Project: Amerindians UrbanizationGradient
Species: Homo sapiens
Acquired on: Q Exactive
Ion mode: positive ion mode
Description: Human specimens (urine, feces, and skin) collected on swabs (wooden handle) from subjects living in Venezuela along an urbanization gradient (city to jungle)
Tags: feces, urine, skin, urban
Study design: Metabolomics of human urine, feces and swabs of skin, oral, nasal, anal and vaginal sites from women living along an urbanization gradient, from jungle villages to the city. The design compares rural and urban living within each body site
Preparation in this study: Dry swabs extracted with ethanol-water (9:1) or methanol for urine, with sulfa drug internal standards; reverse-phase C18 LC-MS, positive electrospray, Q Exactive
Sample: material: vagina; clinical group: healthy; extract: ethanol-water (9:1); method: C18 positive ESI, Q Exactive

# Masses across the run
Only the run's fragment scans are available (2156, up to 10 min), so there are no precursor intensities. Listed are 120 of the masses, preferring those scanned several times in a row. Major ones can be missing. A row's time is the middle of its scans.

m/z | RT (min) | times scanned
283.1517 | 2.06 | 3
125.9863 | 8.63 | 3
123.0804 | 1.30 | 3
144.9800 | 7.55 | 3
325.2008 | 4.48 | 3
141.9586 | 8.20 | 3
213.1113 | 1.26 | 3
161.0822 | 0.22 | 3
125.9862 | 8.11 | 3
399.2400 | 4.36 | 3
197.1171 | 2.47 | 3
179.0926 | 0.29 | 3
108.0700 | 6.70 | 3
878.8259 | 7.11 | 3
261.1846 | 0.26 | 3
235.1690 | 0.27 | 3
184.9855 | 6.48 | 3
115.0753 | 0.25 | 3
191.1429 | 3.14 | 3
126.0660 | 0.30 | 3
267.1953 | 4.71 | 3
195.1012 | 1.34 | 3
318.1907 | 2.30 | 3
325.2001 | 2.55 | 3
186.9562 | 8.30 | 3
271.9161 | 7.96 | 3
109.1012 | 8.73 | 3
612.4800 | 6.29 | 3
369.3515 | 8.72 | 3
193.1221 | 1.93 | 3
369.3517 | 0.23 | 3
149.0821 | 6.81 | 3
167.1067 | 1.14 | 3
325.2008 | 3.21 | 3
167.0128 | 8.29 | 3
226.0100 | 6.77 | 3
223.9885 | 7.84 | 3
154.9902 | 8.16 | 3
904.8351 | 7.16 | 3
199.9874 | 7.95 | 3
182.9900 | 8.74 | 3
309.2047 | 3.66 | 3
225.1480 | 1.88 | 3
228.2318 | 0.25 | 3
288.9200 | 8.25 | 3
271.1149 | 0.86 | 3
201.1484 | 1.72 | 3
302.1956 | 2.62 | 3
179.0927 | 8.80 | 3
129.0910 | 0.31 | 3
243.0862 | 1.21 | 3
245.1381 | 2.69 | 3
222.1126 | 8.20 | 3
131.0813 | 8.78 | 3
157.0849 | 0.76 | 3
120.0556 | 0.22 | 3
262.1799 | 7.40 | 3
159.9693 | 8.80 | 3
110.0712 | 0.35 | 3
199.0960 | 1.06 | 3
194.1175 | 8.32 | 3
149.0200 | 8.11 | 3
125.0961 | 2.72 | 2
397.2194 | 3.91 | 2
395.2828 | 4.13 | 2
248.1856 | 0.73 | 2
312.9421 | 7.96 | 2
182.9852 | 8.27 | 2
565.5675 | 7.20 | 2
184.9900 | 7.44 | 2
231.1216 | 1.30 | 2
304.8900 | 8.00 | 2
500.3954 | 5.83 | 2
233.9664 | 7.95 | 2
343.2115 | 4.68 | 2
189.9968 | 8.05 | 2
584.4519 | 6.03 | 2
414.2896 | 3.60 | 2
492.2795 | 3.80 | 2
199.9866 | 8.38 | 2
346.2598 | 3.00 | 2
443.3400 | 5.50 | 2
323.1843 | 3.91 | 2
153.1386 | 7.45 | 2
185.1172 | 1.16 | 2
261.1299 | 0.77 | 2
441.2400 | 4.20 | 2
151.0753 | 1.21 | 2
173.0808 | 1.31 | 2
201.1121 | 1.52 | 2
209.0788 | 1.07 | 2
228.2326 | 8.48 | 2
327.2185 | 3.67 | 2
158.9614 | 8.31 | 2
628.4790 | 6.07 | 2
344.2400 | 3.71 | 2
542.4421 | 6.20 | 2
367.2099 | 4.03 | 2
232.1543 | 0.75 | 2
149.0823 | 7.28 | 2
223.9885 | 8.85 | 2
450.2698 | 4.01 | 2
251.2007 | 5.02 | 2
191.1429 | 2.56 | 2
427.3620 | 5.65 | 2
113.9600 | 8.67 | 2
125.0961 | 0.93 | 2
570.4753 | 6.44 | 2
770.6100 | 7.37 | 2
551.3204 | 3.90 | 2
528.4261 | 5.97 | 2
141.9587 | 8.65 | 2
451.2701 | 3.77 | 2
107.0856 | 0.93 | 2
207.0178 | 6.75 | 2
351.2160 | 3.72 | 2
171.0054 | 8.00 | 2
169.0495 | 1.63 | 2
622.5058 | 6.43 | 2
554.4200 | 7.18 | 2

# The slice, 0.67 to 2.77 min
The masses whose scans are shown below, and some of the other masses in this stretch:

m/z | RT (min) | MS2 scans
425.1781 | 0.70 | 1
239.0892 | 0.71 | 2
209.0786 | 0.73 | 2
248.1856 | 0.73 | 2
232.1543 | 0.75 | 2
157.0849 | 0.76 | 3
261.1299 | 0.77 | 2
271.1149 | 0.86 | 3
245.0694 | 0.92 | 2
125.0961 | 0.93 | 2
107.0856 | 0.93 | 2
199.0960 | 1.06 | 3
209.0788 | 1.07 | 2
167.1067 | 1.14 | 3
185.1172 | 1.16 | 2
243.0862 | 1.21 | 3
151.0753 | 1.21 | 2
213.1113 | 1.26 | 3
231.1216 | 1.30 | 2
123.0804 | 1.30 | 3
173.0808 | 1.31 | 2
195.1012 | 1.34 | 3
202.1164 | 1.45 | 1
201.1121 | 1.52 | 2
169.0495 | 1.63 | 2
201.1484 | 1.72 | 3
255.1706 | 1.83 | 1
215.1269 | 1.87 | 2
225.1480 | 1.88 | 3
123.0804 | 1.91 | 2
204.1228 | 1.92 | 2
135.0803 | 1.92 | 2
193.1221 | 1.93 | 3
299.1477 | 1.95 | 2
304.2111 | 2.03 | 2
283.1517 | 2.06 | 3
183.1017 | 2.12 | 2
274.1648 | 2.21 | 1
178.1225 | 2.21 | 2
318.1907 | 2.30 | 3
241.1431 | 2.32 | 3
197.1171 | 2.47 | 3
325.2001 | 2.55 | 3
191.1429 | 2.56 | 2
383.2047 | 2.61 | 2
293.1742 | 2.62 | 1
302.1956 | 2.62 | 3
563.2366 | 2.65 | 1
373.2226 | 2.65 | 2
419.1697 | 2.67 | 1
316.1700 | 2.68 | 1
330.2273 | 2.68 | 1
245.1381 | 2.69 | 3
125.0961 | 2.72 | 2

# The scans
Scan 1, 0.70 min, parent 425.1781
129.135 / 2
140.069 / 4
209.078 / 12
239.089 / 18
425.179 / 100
Ion C19H30NaO9+, likely [M+Na]+ of C19H30O9; structure open. This ion alone may not settle the call.
Peaks:
209.078: C9H14NaO4+
239.089: C10H16NaO5+
425.179: C19H30NaO9+ precursor

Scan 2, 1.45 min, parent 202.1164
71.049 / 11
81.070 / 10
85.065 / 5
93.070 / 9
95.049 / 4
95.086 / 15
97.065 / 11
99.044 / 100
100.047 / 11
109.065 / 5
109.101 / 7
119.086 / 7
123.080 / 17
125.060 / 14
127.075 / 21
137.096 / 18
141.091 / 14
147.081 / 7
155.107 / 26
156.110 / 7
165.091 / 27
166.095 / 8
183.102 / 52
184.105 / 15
Ion C10H17O4+, likely [M+H]+ of C10H16O4; structure open. What was isolated is the M+1 isotope of that ion.

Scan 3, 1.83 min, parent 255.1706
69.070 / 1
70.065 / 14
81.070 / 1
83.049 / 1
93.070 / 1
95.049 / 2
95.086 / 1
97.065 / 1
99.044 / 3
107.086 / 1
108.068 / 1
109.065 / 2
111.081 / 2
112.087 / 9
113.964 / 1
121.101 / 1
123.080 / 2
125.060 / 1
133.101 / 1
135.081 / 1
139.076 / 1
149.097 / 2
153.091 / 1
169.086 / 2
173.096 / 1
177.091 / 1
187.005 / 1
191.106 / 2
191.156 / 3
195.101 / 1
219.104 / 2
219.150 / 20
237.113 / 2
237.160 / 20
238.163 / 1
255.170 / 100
Ion formula C13H23N2O3+; adduct and structure open.
Peaks:
69.070: C5H9+
70.065: C4H8N+
81.070: C6H9+
83.049: C5H7O+
93.070: C7H9+
95.049: C6H7O+
95.086: C7H11+
97.065: C6H9O+
99.044: C5H7O2+
107.086: C8H11+
109.065: C7H9O+
111.081: C7H11O+
125.060: C7H9O2+
139.076: C8H11O2+
153.091: C9H13O2+
169.086: C9H13O3+ (C4H10N2 lost)
173.096: C12H13O+
177.091: C11H13O2+
191.106: C12H15O2+
195.101: C11H15O3+ (C2H8N2 lost)
219.150: C13H19N2O+ (2 H2O lost)
237.160: C13H21N2O2+ (H2O lost)
255.170: C13H23N2O3+ precursor

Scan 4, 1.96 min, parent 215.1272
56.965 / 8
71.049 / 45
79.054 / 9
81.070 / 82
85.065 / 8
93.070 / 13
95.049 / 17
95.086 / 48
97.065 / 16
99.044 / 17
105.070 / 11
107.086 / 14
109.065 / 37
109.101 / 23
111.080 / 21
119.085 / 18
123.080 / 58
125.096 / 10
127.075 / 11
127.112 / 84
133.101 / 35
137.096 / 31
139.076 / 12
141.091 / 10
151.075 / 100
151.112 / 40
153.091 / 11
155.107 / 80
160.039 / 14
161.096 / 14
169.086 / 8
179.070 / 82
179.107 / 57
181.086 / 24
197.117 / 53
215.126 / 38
Ion C11H19O4+, likely [M+H]+ of C11H18O4; structure open.
Peaks:
71.049: C4H7O+
79.054: C6H7+
81.070: C6H9+
85.065: C5H9O+
93.070: C7H9+
95.049: C6H7O+
95.086: C7H11+
97.065: C6H9O+
99.044: C5H7O2+
105.070: C8H9+
107.086: C8H11+
109.065: C7H9O+
109.101: C8H13+
111.080: C7H11O+
119.085: C9H11+
127.075: C7H11O2+ (C4H8O2 lost)
127.112: C8H15O+ (C3H4O3 lost)
137.096: C9H13O+ (C2H6O3 lost)
139.076: C8H11O2+ (C3H8O2 lost)
141.091: C8H13O2+ (C3H6O2 lost)
151.075: C9H11O2+
151.112: C10H15O+ (CH2O2 + H2O lost)
153.091: C9H13O2+ (C2H6O2 lost)
155.107: C9H15O2+ (C2H4O2 lost)
161.096: C11H13O+ (3 H2O lost)
169.086: C9H13O3+ (C2H6O lost)
179.107: C11H15O2+ (2 H2O lost)
181.086: C10H13O3+
197.117: C11H17O3+ (H2O lost)
215.126: C11H19O4+ precursor

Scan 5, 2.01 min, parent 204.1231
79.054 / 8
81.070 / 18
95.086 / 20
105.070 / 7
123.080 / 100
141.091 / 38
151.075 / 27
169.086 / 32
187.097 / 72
Ion formula C9H18NO4+; adduct and structure open.
Peaks:
79.054: C6H7+
81.070: C6H9+
95.086: C7H11+
105.070: C8H9+
141.091: C8H13O2+ (CH5NO2 lost)
151.075: C9H11O2+ (2 H2O + NH3 lost)
169.086: C9H13O3+ (H2O + NH3 lost)
187.097: C9H15O4+ (NH3 lost)

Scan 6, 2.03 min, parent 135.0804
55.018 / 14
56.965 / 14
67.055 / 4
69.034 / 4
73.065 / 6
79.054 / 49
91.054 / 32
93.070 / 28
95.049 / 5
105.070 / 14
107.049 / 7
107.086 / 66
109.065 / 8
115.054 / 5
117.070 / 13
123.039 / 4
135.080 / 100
Ion formula C9H11O+; adduct and structure open.
Peaks:
55.018: C3H3O+ (C6H8 lost)
67.055: C5H7+ (C4H4O lost)
69.034: C4H5O+ (C5H6 lost)
79.054: C6H7+ (C3H4O lost)
91.054: C7H7+ (C2H4O lost)
93.070: C7H9+ (C2H2O lost)
95.049: C6H7O+ (C3H4 lost)
105.070: C8H9+ (CH2O lost)
107.049: C7H7O+ (C2H4 lost)
107.086: C8H11+ (CO lost)
109.065: C7H9O+ (C2H2 lost)
117.070: C9H9+ (H2O lost)

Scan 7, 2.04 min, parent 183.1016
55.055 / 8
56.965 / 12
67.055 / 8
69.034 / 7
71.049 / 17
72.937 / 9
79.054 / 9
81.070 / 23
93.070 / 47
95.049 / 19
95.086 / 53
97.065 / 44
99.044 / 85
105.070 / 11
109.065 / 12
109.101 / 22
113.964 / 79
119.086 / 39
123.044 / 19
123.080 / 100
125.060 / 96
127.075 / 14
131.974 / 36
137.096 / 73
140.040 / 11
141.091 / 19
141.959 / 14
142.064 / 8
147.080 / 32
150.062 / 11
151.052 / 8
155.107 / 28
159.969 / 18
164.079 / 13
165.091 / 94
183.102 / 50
Ion formula C10H15O3+; adduct and structure open.
Peaks:
55.055: C4H7+
67.055: C5H7+
69.034: C4H5O+
71.049: C4H7O+
79.054: C6H7+
81.070: C6H9+
93.070: C7H9+ (C3H6O3 lost)
95.049: C6H7O+ (C4H8O2 lost)
95.086: C7H11+ (C3H4O3 lost)
97.065: C6H9O+ (C4H6O2 lost)
99.044: C5H7O2+ (C5H8O lost)
105.070: C8H9+ (C2H6O3 lost)
109.065: C7H9O+ (C3H6O2 lost)
109.101: C8H13+ (C2H2O3 lost)
119.086: C9H11+ (CH2O2 + H2O lost)
123.044: C7H7O2+ (C3H8O lost)
125.060: C7H9O2+ (C3H6O lost)
127.075: C7H11O2+ (C3H4O lost)
137.096: C9H13O+ (CH2O2 lost)
141.091: C8H13O2+ (C2H2O lost)
147.080: C10H11O+ (2 H2O lost)
155.107: C9H15O2+ (CO lost)
165.091: C10H13O2+ (H2O lost)
183.102: C10H15O3+ precursor

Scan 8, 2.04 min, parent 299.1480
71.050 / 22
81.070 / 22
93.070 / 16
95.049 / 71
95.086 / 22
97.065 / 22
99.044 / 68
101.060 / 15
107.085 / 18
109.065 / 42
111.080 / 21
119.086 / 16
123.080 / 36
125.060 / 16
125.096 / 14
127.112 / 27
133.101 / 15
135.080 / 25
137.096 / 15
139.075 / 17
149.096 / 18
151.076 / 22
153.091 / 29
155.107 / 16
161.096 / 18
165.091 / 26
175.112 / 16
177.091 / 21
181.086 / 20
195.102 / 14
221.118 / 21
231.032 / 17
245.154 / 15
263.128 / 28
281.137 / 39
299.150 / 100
Tentative composition C15H23O6+.
Peaks:
71.050: C4H7O+
81.070: C6H9+
93.070: C7H9+
95.049: C6H7O+
95.086: C7H11+
97.065: C6H9O+
99.044: C5H7O2+
101.060: C5H9O2+
107.085: C8H11+
109.065: C7H9O+
111.080: C7H11O+
119.086: C9H11+
125.060: C7H9O2+
127.112: C8H15O+
137.096: C9H13O+
139.075: C8H11O2+
151.076: C9H11O2+
153.091: C9H13O2+
155.107: C9H15O2+
161.096: C11H13O+
165.091: C10H13O2+
175.112: C12H15O+
177.091: C11H13O2+
181.086: C10H13O3+
195.102: C11H15O3+
221.118: C13H17O3+ (C2H6O3 lost)
263.128: C15H19O4+ (2 H2O lost)
299.150: C15H23O6+ precursor

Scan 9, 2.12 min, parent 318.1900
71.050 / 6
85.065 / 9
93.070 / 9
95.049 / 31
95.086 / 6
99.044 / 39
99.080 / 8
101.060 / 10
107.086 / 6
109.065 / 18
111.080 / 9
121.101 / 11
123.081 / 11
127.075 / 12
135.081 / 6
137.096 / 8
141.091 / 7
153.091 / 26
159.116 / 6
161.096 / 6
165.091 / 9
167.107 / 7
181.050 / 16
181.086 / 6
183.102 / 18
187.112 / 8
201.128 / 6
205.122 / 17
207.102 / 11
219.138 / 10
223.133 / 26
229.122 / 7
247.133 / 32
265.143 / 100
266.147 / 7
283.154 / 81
Ion C15H28NO6+, likely [M+NH4]+ of C15H24O6; structure open.
Peaks:
71.050: C4H7O+
85.065: C5H9O+
93.070: C7H9+
95.049: C6H7O+
95.086: C7H11+
99.044: C5H7O2+
99.080: C6H11O+
101.060: C5H9O2+
107.086: C8H11+
109.065: C7H9O+
111.080: C7H11O+
127.075: C7H11O2+
137.096: C9H13O+
141.091: C8H13O2+
153.091: C9H13O2+
159.116: C12H15+
161.096: C11H13O+
165.091: C10H13O2+
167.107: C10H15O2+
183.102: C10H15O3+
187.112: C13H15O+
201.128: C14H17O+
205.122: C13H17O2+
207.102: C12H15O3+
219.138: C14H19O2+
223.133: C13H19O3+
229.122: C15H17O2+
247.133: C15H19O3+
265.143: C15H21O4+ (2 H2O + NH3 lost)
283.154: C15H23O5+ (H2O + NH3 lost)

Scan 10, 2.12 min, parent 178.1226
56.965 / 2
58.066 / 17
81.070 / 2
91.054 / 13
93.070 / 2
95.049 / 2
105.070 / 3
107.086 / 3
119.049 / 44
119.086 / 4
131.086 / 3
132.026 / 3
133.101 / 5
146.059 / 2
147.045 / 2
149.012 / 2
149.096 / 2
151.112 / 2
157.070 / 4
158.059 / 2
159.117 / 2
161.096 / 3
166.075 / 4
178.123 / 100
Ion formula C11H16NO+; adduct and structure open.
Ranked candidates for C11H16NO [M]+:
0.16 (2-formylphenyl)methyl-trimethylazanium, C[N+](C)(C)Cc1ccccc1C=O
0.09 trimethyl(phenacyl)azanium, C[N+](C)(C)CC(=O)c1ccccc1
0.06 (3-formylphenyl)methyl-trimethylazanium, C[N+](C)(C)Cc1cccc(C=O)c1
0.69 something else
Peaks:
58.066: C3H8N+
81.070: C6H9+ (C5H7NO lost)
91.054: C7H7+ (C4H9NO lost)
93.070: C7H9+ (C4H7NO lost)
95.049: C6H7O+ (C5H9N lost)
105.070: C8H9+ (C3H7NO lost)
107.086: C8H11+ (C3H5NO lost)
119.049: C8H7O+ (C3H9N lost)
119.086: C9H11+ (C2H5NO lost)
131.086: C10H11+ (CH5NO lost)
151.112: C10H15O+ (HCN lost)
161.096: C11H13O+ (NH3 lost)
178.123: C11H16NO+ precursor

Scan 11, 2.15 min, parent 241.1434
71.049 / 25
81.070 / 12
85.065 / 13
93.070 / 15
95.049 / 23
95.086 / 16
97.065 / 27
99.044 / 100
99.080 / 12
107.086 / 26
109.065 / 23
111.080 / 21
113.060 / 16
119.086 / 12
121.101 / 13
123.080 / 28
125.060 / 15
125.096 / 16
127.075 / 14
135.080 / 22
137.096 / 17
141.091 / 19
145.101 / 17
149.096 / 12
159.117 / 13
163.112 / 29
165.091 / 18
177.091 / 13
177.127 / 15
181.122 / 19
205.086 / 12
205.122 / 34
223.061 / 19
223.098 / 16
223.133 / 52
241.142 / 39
Ion formula C13H21O4+; adduct and structure open.
Peaks:
71.049: C4H7O+
81.070: C6H9+
85.065: C5H9O+
93.070: C7H9+
95.049: C6H7O+
95.086: C7H11+
97.065: C6H9O+
99.044: C5H7O2+
99.080: C6H11O+
107.086: C8H11+
109.065: C7H9O+
111.080: C7H11O+
113.060: C6H9O2+
119.086: C9H11+
125.060: C7H9O2+
127.075: C7H11O2+
137.096: C9H13O+
141.091: C8H13O2+
145.101: C11H13+
159.117: C12H15+
163.112: C11H15O+ (C2H6O3 lost)
165.091: C10H13O2+ (C3H8O2 lost)
177.091: C11H13O2+
177.127: C12H17O+ (CH2O2 + H2O lost)
181.122: C11H17O2+ (C2H4O2 lost)
205.122: C13H17O2+ (2 H2O lost)
223.133: C13H19O3+ (H2O lost)
241.142: C13H21O4+ precursor

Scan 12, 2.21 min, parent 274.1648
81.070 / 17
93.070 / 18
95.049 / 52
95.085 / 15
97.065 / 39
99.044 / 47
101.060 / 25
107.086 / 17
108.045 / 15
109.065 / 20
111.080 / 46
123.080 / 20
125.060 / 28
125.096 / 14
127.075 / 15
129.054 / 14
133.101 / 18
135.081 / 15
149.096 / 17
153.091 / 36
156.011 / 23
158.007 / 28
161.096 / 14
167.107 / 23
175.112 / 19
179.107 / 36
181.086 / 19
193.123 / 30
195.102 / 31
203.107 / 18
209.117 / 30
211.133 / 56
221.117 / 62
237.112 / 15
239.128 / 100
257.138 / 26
Ion formula C13H24NO5+; adduct and structure open.
Peaks:
81.070: C6H9+
93.070: C7H9+
95.049: C6H7O+
95.085: C7H11+
97.065: C6H9O+
99.044: C5H7O2+
101.060: C5H9O2+
107.086: C8H11+
109.065: C7H9O+
111.080: C7H11O+
125.060: C7H9O2+
127.075: C7H11O2+
129.054: C6H9O3+
153.091: C9H13O2+
161.096: C11H13O+
167.107: C10H15O2+
175.112: C12H15O+
179.107: C11H15O2+
181.086: C10H13O3+
193.123: C12H17O2+
195.102: C11H15O3+
203.107: C13H15O2+
209.117: C12H17O3+
211.133: C12H19O3+ (CH5NO2 lost)
221.117: C13H17O3+ (2 H2O + NH3 lost)
239.128: C13H19O4+ (H2O + NH3 lost)
257.138: C13H21O5+ (NH3 lost)

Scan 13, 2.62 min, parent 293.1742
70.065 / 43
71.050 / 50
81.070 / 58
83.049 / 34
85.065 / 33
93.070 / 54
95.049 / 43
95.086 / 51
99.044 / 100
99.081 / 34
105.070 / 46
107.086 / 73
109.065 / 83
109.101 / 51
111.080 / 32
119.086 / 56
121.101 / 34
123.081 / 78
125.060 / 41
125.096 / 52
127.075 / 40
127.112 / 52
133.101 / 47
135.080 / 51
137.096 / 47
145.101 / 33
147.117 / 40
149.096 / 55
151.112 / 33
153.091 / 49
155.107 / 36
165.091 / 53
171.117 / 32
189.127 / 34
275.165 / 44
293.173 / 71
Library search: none. Formula: undetermined. Mass differences fit H2O to 275.165, C6H10O4 to 147.117. Fragments with one fitting formula: 171.117 C13H15+, 151.112 C10H15O+, 147.117 C11H15+, 145.101 C11H13+, 137.096 C9H13O+, 127.112 C8H15O+, 127.075 C7H11O2+, 125.060 C7H9O2+, 119.086 C9H11+, 109.101 C8H13+, 109.065 C7H9O+, 107.086 C8H11+, 105.070 C8H9+, 99.081 C6H11O+, 99.044 C5H7O2+, 95.086 C7H11+, 95.049 C6H7O+, 93.070 C7H9+, 85.065 C5H9O+, 83.049 C5H7O+, 81.070 C6H9+, 71.050 C4H7O+, 70.065 C4H8N+.

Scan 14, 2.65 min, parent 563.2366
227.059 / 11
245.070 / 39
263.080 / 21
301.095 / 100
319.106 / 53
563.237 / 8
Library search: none. Tentative formulas, best first: C29H36N2NaO8+, score 0.22.

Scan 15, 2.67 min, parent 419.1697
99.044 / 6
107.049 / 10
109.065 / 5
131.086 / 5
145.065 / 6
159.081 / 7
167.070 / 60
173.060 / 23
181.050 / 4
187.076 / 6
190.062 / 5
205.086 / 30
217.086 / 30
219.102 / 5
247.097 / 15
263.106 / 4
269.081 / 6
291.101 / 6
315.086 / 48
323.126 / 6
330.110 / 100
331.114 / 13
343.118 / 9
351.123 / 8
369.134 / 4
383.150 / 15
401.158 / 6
Likely syringaresinol, COc1cc(C2OCC3C(c4cc(OC)c(O)c(OC)c4)OCC23)cc(OC)c1O or a close isomer (C22H26O8, [M+H]+).
Ranked candidates for C22H26O8 [M+H]+:
0.41 syringaresinol, COc1cc(C2OCC3C(c4cc(OC)c(O)c(OC)c4)OCC23)cc(OC)c1O
0.59 something else
Peaks:
99.044: C5H7O2+
107.049: C7H7O+
109.065: C7H9O+
131.086: C10H11+
145.065: C10H9O+
159.081: C11H11O+
167.070: C9H11O3+
173.060: C11H9O2+
181.050: C9H9O4+
187.076: C12H11O2+
205.086: C12H13O3+
217.086: C13H13O3+
219.102: C13H15O3+
247.097: C14H15O4+
269.081: C16H13O4+
291.101: C19H15O3+
315.086: C17H15O6+
330.110: C18H18O6+•
343.118: C19H19O6+ (C3H8O2 lost)
351.123: C21H19O5+
369.134: C21H21O6+
383.150: C22H23O6+ (2 H2O lost)
401.158: C22H25O7+ (H2O lost)

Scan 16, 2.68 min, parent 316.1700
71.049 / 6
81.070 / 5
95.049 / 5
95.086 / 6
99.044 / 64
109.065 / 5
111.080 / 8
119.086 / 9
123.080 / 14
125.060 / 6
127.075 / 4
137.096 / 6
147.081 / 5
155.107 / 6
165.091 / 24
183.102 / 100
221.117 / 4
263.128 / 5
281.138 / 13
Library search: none. Tentative formulas, best first: C14H26N3O3S+, score 0.47. Fragments with one fitting formula: 137.096 C9H13O+, 125.060 C7H9O2+, 119.086 C9H11+, 99.044 C5H7O2+, 95.086 C7H11+, 95.049 C6H7O+, 71.049 C4H7O+.

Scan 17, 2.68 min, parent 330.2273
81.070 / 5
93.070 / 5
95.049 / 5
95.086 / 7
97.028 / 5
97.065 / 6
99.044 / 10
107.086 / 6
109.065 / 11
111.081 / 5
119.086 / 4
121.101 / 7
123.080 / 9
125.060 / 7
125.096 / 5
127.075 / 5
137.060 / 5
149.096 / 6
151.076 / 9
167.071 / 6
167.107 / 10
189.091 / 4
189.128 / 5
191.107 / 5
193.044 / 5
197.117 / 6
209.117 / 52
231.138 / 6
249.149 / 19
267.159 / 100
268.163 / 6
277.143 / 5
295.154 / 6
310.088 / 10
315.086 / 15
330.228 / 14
Ion C17H32NO5+, likely [M+NH4]+ of C17H28O5; structure open.
Ranked candidates for C17H28O5 [M+NH4]+:
0.22 Arteether, CCOC1OC2OC3(C)CCC4C(C)CCC(C1C)C24OO3
0.78 something else
Peaks:
81.070: C6H9+
93.070: C7H9+
95.049: C6H7O+
95.086: C7H11+
97.028: C5H5O2+
97.065: C6H9O+
99.044: C5H7O2+
107.086: C8H11+
109.065: C7H9O+
111.081: C7H11O+
119.086: C9H11+
125.060: C7H9O2+
127.075: C7H11O2+
137.060: C8H9O2+
151.076: C9H11O2+
167.071: C9H11O3+
167.107: C10H15O2+
197.117: C11H17O3+
231.138: C15H19O2+
249.149: C15H21O3+
267.159: C15H23O4+
330.228: C17H32NO5+ precursor

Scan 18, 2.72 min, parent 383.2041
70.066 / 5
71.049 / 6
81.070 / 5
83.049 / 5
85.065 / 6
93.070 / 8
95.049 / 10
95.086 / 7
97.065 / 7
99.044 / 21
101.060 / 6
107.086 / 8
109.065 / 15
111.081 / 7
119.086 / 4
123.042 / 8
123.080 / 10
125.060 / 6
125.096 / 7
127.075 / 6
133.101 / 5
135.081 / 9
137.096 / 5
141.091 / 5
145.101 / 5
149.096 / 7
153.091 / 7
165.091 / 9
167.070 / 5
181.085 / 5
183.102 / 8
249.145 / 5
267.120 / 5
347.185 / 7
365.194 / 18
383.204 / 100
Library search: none. Formula: undetermined. Mass differences fit H2O to 365.194. Fragments with one fitting formula: 145.101 C11H13+, 141.091 C8H13O2+, 137.096 C9H13O+, 119.086 C9H11+, 111.081 C7H11O+, 109.065 C7H9O+, 107.086 C8H11+, 101.060 C5H9O2+, 99.044 C5H7O2+, 97.065 C6H9O+, 95.086 C7H11+, 95.049 C6H7O+, 93.070 C7H9+, 85.065 C5H9O+, 83.049 C5H7O+, 81.070 C6H9+, 71.049 C4H7O+, 70.066 C4H8N+.

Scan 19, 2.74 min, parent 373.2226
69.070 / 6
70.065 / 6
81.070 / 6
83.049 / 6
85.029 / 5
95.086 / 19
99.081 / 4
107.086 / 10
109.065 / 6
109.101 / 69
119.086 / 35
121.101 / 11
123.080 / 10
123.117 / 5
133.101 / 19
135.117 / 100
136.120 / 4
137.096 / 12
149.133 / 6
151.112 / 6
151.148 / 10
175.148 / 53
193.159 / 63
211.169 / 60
Ion C19H33O7+, likely [M+H]+ of C19H32O7; structure open. Likely class: Fatty Acyls.
Ranked candidates for C19H32O7 [M+H]+:
0.12 CC1=CC(=O)CC(C)(C)C1CCC(C)OC1OC(CO)C(O)C(O)C1O
0.88 something else
Peaks:
69.070: C5H9+
81.070: C6H9+
83.049: C5H7O+
85.029: C4H5O2+
95.086: C7H11+
99.081: C6H11O+
107.086: C8H11+
109.065: C7H9O+
109.101: C8H13+
119.086: C9H11+
123.117: C9H15+
135.117: C10H15+
137.096: C9H13O+
149.133: C11H17+
151.112: C10H15O+
151.148: C11H19+
175.148: C13H19+
193.159: C13H21O+
211.169: C13H23O2+

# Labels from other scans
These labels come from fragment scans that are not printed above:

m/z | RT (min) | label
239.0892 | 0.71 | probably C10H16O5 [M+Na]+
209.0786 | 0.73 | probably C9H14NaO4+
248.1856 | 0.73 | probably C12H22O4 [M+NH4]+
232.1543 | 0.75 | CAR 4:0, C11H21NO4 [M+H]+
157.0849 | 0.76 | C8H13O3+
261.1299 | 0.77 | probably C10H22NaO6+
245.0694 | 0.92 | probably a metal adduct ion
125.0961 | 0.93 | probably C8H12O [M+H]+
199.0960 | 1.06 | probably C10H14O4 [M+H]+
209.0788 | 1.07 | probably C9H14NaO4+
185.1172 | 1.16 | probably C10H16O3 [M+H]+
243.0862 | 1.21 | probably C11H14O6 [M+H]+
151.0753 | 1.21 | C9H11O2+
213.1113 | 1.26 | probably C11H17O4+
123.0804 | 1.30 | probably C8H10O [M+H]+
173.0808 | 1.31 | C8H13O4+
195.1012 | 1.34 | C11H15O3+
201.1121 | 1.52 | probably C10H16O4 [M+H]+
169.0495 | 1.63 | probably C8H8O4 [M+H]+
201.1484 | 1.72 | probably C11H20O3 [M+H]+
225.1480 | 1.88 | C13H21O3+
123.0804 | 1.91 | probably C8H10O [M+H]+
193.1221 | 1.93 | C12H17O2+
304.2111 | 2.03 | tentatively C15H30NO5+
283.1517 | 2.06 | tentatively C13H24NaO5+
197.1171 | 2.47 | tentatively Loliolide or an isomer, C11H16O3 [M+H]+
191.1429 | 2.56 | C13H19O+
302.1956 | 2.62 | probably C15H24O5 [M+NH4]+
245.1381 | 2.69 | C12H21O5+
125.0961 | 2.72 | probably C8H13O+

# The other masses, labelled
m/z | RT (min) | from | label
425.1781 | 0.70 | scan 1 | probably C19H30O9 [M+Na]+
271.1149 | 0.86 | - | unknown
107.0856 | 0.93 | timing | probably [M+H-H2O]+ of the molecule that gives 125.0961 (C8H12O)
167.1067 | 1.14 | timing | probably [M+H-H2O]+ of the molecule that gives 185.1172 (C10H16O3)
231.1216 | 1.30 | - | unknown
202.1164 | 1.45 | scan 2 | perhaps an isotope peak of C10H17O4+
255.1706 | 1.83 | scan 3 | C13H23N2O3+
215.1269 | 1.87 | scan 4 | probably C11H18O4 [M+H]+
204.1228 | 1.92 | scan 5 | C9H18NO4+
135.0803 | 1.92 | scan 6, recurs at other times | C9H11O+ (perhaps background, or a peak's tail)
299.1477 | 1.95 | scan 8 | tentatively C15H23O6+
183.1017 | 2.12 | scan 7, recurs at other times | C10H15O3+ (perhaps background, or a peak's tail)
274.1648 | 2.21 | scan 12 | C13H24NO5+
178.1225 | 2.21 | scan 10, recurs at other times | C11H16NO+ (perhaps background, or a peak's tail)
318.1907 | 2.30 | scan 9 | probably C15H24O6 [M+NH4]+
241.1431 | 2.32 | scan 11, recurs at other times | C13H21O4+ (perhaps background, or a peak's tail)
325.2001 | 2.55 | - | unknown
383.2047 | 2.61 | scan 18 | unknown
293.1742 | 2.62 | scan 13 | unknown
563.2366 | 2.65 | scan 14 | unknown
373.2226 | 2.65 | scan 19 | probably C19H32O7 [M+H]+
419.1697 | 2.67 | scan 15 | likely syringaresinol or an isomer, C22H26O8 [M+H]+
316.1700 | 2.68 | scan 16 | unknown
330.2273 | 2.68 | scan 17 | probably C17H28O5 [M+NH4]+

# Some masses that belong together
- At 0.93 min, 2 masses probably come from one molecule, C8H12O: 125.0961 [M+H]+ and 107.0856 [M+H-H2O]+.
- At 1.16 min, 2 masses probably come from one molecule, C10H16O3: 185.1172 [M+H]+ and 167.1067 [M+H-H2O]+.